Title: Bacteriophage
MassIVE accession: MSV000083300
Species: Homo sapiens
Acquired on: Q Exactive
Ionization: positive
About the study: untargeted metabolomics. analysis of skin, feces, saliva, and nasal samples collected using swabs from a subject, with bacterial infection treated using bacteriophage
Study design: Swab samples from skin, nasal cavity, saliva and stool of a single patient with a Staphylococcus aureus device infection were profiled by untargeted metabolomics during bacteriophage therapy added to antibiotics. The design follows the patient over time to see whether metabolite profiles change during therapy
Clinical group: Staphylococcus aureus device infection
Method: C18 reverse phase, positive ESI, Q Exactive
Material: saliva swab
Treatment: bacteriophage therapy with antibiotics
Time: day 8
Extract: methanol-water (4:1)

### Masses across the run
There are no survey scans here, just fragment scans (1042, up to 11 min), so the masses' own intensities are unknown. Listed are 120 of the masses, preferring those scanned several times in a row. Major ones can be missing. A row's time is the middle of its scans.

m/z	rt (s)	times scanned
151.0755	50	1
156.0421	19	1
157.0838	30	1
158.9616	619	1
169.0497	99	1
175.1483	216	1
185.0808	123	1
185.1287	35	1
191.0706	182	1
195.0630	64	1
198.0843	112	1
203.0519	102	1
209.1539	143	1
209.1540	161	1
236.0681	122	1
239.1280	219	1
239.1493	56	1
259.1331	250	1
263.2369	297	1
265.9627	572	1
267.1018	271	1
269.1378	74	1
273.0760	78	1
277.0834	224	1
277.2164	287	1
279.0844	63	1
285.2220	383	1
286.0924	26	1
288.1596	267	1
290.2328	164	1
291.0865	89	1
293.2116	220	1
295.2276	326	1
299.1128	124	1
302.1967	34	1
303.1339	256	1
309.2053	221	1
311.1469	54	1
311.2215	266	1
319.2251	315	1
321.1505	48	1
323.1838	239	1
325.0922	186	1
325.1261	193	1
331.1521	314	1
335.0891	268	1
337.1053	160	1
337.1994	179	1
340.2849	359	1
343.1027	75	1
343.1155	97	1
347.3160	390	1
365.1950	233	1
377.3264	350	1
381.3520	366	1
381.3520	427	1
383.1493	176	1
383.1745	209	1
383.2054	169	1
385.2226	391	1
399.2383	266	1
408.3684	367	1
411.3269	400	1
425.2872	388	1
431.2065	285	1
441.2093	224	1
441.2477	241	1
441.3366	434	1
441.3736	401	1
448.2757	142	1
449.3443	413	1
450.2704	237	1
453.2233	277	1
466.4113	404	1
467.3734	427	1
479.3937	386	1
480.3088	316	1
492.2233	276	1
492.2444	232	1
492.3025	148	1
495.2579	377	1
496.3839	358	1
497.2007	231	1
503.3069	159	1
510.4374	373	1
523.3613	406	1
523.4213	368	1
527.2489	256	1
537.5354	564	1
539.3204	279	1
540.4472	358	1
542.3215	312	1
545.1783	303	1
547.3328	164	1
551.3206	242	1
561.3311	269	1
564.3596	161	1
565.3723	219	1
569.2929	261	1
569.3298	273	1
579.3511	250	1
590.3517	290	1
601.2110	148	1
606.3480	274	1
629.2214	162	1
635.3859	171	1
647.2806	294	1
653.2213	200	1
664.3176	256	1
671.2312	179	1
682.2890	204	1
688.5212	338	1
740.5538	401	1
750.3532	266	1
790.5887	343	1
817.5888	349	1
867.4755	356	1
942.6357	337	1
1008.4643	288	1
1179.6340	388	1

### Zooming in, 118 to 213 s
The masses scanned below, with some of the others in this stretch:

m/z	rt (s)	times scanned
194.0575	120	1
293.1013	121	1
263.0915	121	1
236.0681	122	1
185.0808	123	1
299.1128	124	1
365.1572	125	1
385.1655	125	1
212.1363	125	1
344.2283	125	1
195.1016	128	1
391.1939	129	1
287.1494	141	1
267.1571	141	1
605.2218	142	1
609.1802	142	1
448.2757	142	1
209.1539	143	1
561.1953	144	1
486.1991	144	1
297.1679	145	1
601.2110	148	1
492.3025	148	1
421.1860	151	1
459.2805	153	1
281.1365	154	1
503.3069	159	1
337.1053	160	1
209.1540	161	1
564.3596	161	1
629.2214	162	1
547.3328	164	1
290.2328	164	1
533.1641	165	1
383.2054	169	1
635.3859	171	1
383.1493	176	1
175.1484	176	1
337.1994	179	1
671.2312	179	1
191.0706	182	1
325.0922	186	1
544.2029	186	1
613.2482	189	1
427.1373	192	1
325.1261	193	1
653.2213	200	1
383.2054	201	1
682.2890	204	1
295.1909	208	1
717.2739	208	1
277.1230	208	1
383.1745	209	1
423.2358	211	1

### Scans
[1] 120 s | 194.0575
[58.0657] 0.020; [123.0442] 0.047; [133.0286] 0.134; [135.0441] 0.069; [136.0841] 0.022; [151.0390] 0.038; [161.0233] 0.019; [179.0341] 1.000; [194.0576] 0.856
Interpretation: Probably not a sample metabolite as such: calcium adduct ion, CaC4H14N2O4+.

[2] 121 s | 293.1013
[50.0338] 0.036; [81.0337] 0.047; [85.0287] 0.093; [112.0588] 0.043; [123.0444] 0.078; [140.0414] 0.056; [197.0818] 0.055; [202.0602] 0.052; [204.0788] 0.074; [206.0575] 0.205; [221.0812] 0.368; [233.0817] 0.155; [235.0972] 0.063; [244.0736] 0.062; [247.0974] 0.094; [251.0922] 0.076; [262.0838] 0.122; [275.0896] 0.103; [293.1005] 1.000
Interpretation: Formula candidates: C15H17O6+ 0.89. The first would be C15H16O6 as [M+H]+. If C15H17O6+: peaks explained: 251.0922 C13H15O5+, 247.0974 C14H15O4+, 235.0972 C13H15O4+, 233.0817 C13H13O4+, 221.0812 C12H13O4+, 197.0818 C10H13O4+, 123.0444 C7H7O2+, 85.0287 C4H5O2+, 81.0337 C5H5O+. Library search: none.

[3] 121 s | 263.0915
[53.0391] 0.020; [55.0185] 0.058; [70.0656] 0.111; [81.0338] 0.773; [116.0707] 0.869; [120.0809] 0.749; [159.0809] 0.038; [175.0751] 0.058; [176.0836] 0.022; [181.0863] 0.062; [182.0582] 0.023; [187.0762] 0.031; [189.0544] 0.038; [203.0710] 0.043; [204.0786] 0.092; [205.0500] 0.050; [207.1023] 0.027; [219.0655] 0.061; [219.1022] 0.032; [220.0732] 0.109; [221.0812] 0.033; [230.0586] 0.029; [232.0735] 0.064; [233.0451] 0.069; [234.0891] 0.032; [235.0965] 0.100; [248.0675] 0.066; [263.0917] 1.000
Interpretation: Precursor loses CO to 235.0965. Fragments with one fitting formula: 120.0809 C8H10N+, 116.0707 C5H10NO2+, 81.0338 C5H5O+, 70.0656 C4H8N+, 55.0185 C3H3O+. No confident formula. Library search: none.

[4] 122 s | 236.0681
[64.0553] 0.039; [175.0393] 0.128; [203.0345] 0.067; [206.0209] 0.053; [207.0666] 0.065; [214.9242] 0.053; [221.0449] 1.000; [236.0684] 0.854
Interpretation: Best ion formula, uncertain: C13H11NNaO2+. Another ion of the same compound would help confirm this.
Peaks: 236.0684 C13H11NNaO2+ precursor; 221.0449 C12H8NNaO2+•; 175.0393 C11H6NNa+•

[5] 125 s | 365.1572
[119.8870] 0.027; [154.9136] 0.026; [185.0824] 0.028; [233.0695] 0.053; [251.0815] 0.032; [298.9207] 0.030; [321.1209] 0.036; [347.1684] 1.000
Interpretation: Composition C14H30KO8+; not identified further. Another ion of the same compound would help confirm this.

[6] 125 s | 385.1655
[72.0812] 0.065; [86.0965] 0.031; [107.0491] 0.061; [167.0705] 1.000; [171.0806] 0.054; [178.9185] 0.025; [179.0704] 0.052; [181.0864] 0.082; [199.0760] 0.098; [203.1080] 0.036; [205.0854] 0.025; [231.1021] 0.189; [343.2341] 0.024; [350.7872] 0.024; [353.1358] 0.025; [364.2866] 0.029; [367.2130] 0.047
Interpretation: Likely formula C22H24O6 ([M+H]+, ion C22H25O6+).
Peaks: 231.1021 C14H15O3+; 199.0760 C13H11O2+; 181.0864 C10H13O3+; 179.0704 C10H11O3+; 171.0806 C12H11O+; 167.0705 C9H11O3+; 107.0491 C7H7O+

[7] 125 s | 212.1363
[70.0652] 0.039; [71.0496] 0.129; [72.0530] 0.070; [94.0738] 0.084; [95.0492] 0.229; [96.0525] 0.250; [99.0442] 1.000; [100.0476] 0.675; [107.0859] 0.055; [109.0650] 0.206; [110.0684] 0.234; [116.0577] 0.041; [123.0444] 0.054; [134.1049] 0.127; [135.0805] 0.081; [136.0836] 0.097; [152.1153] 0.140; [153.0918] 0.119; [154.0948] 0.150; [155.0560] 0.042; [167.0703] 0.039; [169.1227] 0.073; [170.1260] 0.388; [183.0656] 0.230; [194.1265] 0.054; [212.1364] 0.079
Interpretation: Composition C12H19O3+; not identified further. The selected precursor is its M+1 isotope peak.

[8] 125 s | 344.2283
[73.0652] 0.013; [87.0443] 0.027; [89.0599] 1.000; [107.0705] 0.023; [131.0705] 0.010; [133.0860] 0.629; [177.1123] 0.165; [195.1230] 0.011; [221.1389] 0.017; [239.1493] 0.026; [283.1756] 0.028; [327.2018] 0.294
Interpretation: [M+NH4]+ of C14H30O8: heptaethylene glycol, OCCOCCOCCOCCOCCOCCOCCO. Likely class: Organooxygen compounds.
Structure candidates for C14H30O8 [M+NH4]+, most likely first: heptaethylene glycol, OCCOCCOCCOCCOCCOCCOCCO: 0.96; something else: 0.04
Peaks: 327.2018 C14H31O8+ loss of NH3; 177.1123 C8H17O4+ from *CCOCCOCCOCCO; 133.0860 C6H13O3+ from *CCOCCOCCO; 89.0599 C4H9O2+ from *CCOCCO

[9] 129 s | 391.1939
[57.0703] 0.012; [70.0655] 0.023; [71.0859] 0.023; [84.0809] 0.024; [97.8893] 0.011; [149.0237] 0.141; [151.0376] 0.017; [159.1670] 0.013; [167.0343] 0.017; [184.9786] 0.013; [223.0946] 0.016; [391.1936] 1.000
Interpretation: Fragments with one fitting formula: 84.0809 C5H10N+, 71.0859 C5H11+, 70.0655 C4H8N+, 57.0703 C4H9+. No confident formula. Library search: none.

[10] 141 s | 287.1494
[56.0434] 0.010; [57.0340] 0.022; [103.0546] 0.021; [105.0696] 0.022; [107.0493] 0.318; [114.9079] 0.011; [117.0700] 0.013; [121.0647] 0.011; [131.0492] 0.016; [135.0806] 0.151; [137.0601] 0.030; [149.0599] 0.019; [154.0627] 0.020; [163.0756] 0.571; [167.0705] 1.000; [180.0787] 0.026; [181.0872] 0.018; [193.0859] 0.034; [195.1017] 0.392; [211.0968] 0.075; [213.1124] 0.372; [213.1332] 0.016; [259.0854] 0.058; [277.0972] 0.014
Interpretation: Tentatively COc1cc(CCCO)cc(OC)c1OC(CO)CO (C14H22O6, [M+H]+). Likely class: Benzene and substituted derivatives.
Structure candidates for C14H22O6 [M+H]+, most likely first: COc1cc(CCCO)cc(OC)c1OC(CO)CO: 0.68; something else: 0.32
Peaks: 213.1124 C11H17O4+ loss of C3H6O2; 211.0968 C11H15O4+ loss of C3H8O2; 195.1017 C11H15O3+ loss of C3H8O3; 167.0705 C9H11O3+; 135.0806 C9H11O+; 107.0493 C7H7O+

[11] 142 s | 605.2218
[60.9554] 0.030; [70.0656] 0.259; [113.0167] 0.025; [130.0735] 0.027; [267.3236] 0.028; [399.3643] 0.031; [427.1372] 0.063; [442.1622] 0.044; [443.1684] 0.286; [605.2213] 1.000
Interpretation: Precursor loses C6H10O5 to 443.1684. Fragments with one fitting formula: 70.0656 C4H8N+. No confident formula. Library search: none.

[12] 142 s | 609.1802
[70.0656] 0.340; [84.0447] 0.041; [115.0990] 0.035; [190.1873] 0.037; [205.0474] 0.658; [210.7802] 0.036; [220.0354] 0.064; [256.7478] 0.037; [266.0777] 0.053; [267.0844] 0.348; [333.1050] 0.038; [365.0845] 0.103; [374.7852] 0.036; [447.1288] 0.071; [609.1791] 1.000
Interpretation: Precursor loses C6H10O5 to 447.1288. Fragments with one fitting formula: 84.0447 C4H6NO+, 70.0656 C4H8N+. No confident formula. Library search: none.

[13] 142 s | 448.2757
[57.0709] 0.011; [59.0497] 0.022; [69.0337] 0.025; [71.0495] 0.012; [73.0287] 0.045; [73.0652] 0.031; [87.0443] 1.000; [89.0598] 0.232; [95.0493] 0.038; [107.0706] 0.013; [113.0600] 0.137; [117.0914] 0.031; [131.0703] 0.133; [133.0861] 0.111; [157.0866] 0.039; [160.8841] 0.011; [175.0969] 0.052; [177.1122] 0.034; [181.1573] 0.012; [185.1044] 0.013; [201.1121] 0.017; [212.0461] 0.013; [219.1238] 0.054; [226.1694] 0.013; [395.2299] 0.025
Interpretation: Best ion formula, uncertain: C18H42NO11+.
Peaks: 219.1238 C10H19O5+; 175.0969 C8H15O4+; 133.0861 C6H13O3+; 131.0703 C6H11O3+; 113.0600 C6H9O2+; 89.0598 C4H9O2+; 87.0443 C4H7O2+; 73.0287 C3H5O2+

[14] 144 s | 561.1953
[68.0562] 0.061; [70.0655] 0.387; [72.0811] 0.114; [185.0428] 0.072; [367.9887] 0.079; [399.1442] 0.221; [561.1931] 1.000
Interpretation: Fragments with one fitting formula: 72.0811 C4H10N+, 70.0655 C4H8N+. No confident formula. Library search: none.

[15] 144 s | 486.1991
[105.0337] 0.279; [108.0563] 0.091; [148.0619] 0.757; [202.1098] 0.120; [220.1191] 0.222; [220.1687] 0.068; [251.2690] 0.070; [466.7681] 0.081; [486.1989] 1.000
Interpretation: Likely formula C23H27N5O7 ([M+H]+, ion C23H28N5O7+).
Structure candidates for C23H27N5O7 [M+H]+, most likely first: CC(=CCNc1ncnc2nc[nH]c12)COC1OC(COC(=O)c2ccccc2)C(O)C(O)C1O (in silico): 0.15; CC(=CCNc1ncnc2nc[nH]c12)COC1OC(CO)C(O)C(O)C1OC(=O)c1ccccc1 (in silico): 0.04; something else: 0.81
Peaks: 486.1989 C23H28N5O7+ precursor; 202.1098 C10H12N5+; 148.0619 C6H6N5+; 108.0563 C5H6N3+; 105.0337 C7H5O+

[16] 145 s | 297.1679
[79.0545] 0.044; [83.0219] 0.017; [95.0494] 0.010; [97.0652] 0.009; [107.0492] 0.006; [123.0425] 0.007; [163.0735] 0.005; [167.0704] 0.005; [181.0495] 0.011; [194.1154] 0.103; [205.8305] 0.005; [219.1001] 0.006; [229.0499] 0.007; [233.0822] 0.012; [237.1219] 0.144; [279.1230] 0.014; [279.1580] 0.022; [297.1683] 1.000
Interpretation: Precursor loses H2O to 279.1580. Fragments with one fitting formula: 97.0652 C6H9O+, 95.0494 C6H7O+, 79.0545 C6H7+. No confident formula. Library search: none.

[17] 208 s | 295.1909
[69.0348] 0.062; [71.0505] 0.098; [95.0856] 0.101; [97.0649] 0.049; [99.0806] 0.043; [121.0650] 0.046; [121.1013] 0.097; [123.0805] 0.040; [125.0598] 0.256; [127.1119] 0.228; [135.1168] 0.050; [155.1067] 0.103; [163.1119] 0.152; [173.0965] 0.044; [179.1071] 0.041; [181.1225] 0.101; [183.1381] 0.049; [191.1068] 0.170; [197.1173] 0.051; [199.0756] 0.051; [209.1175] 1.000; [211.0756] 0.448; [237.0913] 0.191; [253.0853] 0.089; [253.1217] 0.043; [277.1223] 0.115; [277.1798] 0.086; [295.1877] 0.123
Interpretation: Likely formula C17H26O4 ([M+H]+, ion C17H27O4+).
Peaks: 295.1877 C17H27O4+ precursor; 277.1798 C17H25O3+ loss of H2O; 209.1175 C12H17O3+ loss of C5H10O; 197.1173 C11H17O3+ loss of C6H10O; 191.1068 C12H15O2+; 183.1381 C11H19O2+; 181.1225 C11H17O2+; 179.1071 C11H15O2+; 163.1119 C11H15O+; 155.1067 C9H15O2+; 135.1168 C10H15+; 127.1119 C8H15O+; 125.0598 C7H9O2+; 123.0805 C8H11O+; 121.1013 C9H13+; 121.0650 C8H9O+; 99.0806 C6H11O+; 97.0649 C6H9O+; 95.0856 C7H11+

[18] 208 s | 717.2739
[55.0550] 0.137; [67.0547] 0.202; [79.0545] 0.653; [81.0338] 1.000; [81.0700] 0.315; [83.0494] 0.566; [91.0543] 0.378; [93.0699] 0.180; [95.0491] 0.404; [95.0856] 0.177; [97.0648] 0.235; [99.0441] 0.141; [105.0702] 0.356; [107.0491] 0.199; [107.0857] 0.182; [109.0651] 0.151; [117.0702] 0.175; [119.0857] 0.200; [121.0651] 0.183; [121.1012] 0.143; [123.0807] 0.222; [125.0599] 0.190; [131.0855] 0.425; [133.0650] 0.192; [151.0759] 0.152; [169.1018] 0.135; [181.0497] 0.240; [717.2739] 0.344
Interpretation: Best ion formula, uncertain: C34H46NaO15+. Another ion of the same compound would help confirm this.
Peaks: 717.2739 C34H46NaO15+ precursor; 181.0497 C9H9O4+; 169.1018 C13H13+; 151.0759 C9H11O2+; 133.0650 C9H9O+; 131.0855 C10H11+; 125.0599 C7H9O2+; 123.0807 C8H11O+; 121.1012 C9H13+; 121.0651 C8H9O+; 119.0857 C9H11+; 117.0702 C9H9+; 109.0651 C7H9O+; 107.0857 C8H11+; 107.0491 C7H7O+; 105.0702 C8H9+; 99.0441 C5H7O2+; 97.0648 C6H9O+; 95.0856 C7H11+; 95.0491 C6H7O+; 93.0699 C7H9+; 91.0543 C7H7+; 83.0494 C5H7O+; 81.0700 C6H9+; 81.0338 C5H5O+; 79.0545 C6H7+; 67.0547 C5H7+; 55.0550 C4H7+

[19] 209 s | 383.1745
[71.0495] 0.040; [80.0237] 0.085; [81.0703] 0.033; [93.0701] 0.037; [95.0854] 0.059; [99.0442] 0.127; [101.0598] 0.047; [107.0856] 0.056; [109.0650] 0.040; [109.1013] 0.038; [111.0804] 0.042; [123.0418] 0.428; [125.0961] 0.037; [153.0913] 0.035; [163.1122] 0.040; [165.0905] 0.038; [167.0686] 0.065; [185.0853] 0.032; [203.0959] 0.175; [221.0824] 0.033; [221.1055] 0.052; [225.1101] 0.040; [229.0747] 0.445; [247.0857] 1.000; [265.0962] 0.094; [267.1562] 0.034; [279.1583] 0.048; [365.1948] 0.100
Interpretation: Fragments with one fitting formula: 107.0856 C8H11+, 99.0442 C5H7O2+, 95.0854 C7H11+. No confident formula. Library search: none.

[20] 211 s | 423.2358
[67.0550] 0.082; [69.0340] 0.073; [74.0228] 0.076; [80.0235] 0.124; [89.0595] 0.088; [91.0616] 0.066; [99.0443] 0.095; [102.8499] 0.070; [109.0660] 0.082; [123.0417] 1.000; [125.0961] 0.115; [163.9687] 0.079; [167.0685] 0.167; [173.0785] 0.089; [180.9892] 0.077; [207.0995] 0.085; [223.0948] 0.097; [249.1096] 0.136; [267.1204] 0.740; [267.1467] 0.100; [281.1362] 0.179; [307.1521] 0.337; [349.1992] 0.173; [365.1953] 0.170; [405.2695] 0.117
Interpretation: Fragments with one fitting formula: 125.0961 C8H13O+, 99.0443 C5H7O2+, 89.0595 C4H9O2+, 69.0340 C4H5O+, 67.0550 C5H7+. Formula candidates: C21H36NaO7+ 0.27. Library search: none.

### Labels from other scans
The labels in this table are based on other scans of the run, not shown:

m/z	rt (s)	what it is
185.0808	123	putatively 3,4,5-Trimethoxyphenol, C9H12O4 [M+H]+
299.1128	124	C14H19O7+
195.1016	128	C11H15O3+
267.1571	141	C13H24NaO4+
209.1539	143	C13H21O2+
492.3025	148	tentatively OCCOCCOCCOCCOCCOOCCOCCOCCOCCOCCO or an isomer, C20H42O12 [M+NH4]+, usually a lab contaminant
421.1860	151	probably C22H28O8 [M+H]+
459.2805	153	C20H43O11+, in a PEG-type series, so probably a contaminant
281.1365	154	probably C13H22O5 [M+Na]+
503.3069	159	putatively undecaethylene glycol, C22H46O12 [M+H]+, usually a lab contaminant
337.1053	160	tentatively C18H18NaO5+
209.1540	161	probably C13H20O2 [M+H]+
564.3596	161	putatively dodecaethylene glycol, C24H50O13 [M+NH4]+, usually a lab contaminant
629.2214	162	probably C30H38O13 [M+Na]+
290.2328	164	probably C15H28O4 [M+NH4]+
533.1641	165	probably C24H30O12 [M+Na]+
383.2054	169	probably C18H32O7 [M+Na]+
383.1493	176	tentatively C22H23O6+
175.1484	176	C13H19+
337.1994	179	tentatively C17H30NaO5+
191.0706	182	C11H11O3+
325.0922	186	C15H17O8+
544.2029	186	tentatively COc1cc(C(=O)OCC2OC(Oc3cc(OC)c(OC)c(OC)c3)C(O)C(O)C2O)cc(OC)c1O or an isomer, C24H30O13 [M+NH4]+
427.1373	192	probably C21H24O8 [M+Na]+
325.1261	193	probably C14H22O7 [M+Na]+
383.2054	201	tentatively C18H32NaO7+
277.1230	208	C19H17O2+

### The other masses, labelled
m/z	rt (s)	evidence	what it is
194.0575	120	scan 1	probably a calcium adduct ion
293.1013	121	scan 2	unassigned
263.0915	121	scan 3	unassigned
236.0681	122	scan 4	tentatively C13H11NNaO2+
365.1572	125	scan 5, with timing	probably [M+K]+ of the molecule that gives 344.2283 (heptaethylene glycol), usually a lab contaminant
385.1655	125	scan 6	probably C22H24O6 [M+H]+
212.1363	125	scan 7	perhaps an isotope peak of C12H19O3+
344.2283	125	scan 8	heptaethylene glycol, C14H30O8 [M+NH4]+, usually a lab contaminant
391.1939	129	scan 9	unassigned
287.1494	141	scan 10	tentatively COc1cc(CCCO)cc(OC)c1OC(CO)CO, C14H22O6 [M+H]+
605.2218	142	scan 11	unassigned
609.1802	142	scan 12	unassigned
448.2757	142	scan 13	tentatively C18H42NO11+
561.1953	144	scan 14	unassigned
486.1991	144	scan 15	probably C23H27N5O7 [M+H]+
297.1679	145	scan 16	unassigned
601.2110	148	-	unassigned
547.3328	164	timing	probably [M+H]+ of the molecule that gives 564.3596 (putatively dodecaethylene glycol), usually a lab contaminant
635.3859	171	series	probably an ethoxylated polymer, in a series with steps of C2H4O
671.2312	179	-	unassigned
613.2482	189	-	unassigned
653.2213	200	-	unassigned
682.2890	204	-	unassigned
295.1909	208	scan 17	probably C17H26O4 [M+H]+
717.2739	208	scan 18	tentatively C34H46NaO15+
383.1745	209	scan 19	unassigned
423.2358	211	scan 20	unassigned

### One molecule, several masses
- At 125 s, 2 masses probably come from one molecule, heptaethylene glycol (C14H30O8), usually a lab contaminant: 344.2283 [M+NH4]+ and 365.1572 [M+K]+.
- At 161 s, 2 masses probably come from one molecule, putatively dodecaethylene glycol (C24H50O13), usually a lab contaminant: 564.3596 [M+NH4]+ and 547.3328 [M+H]+.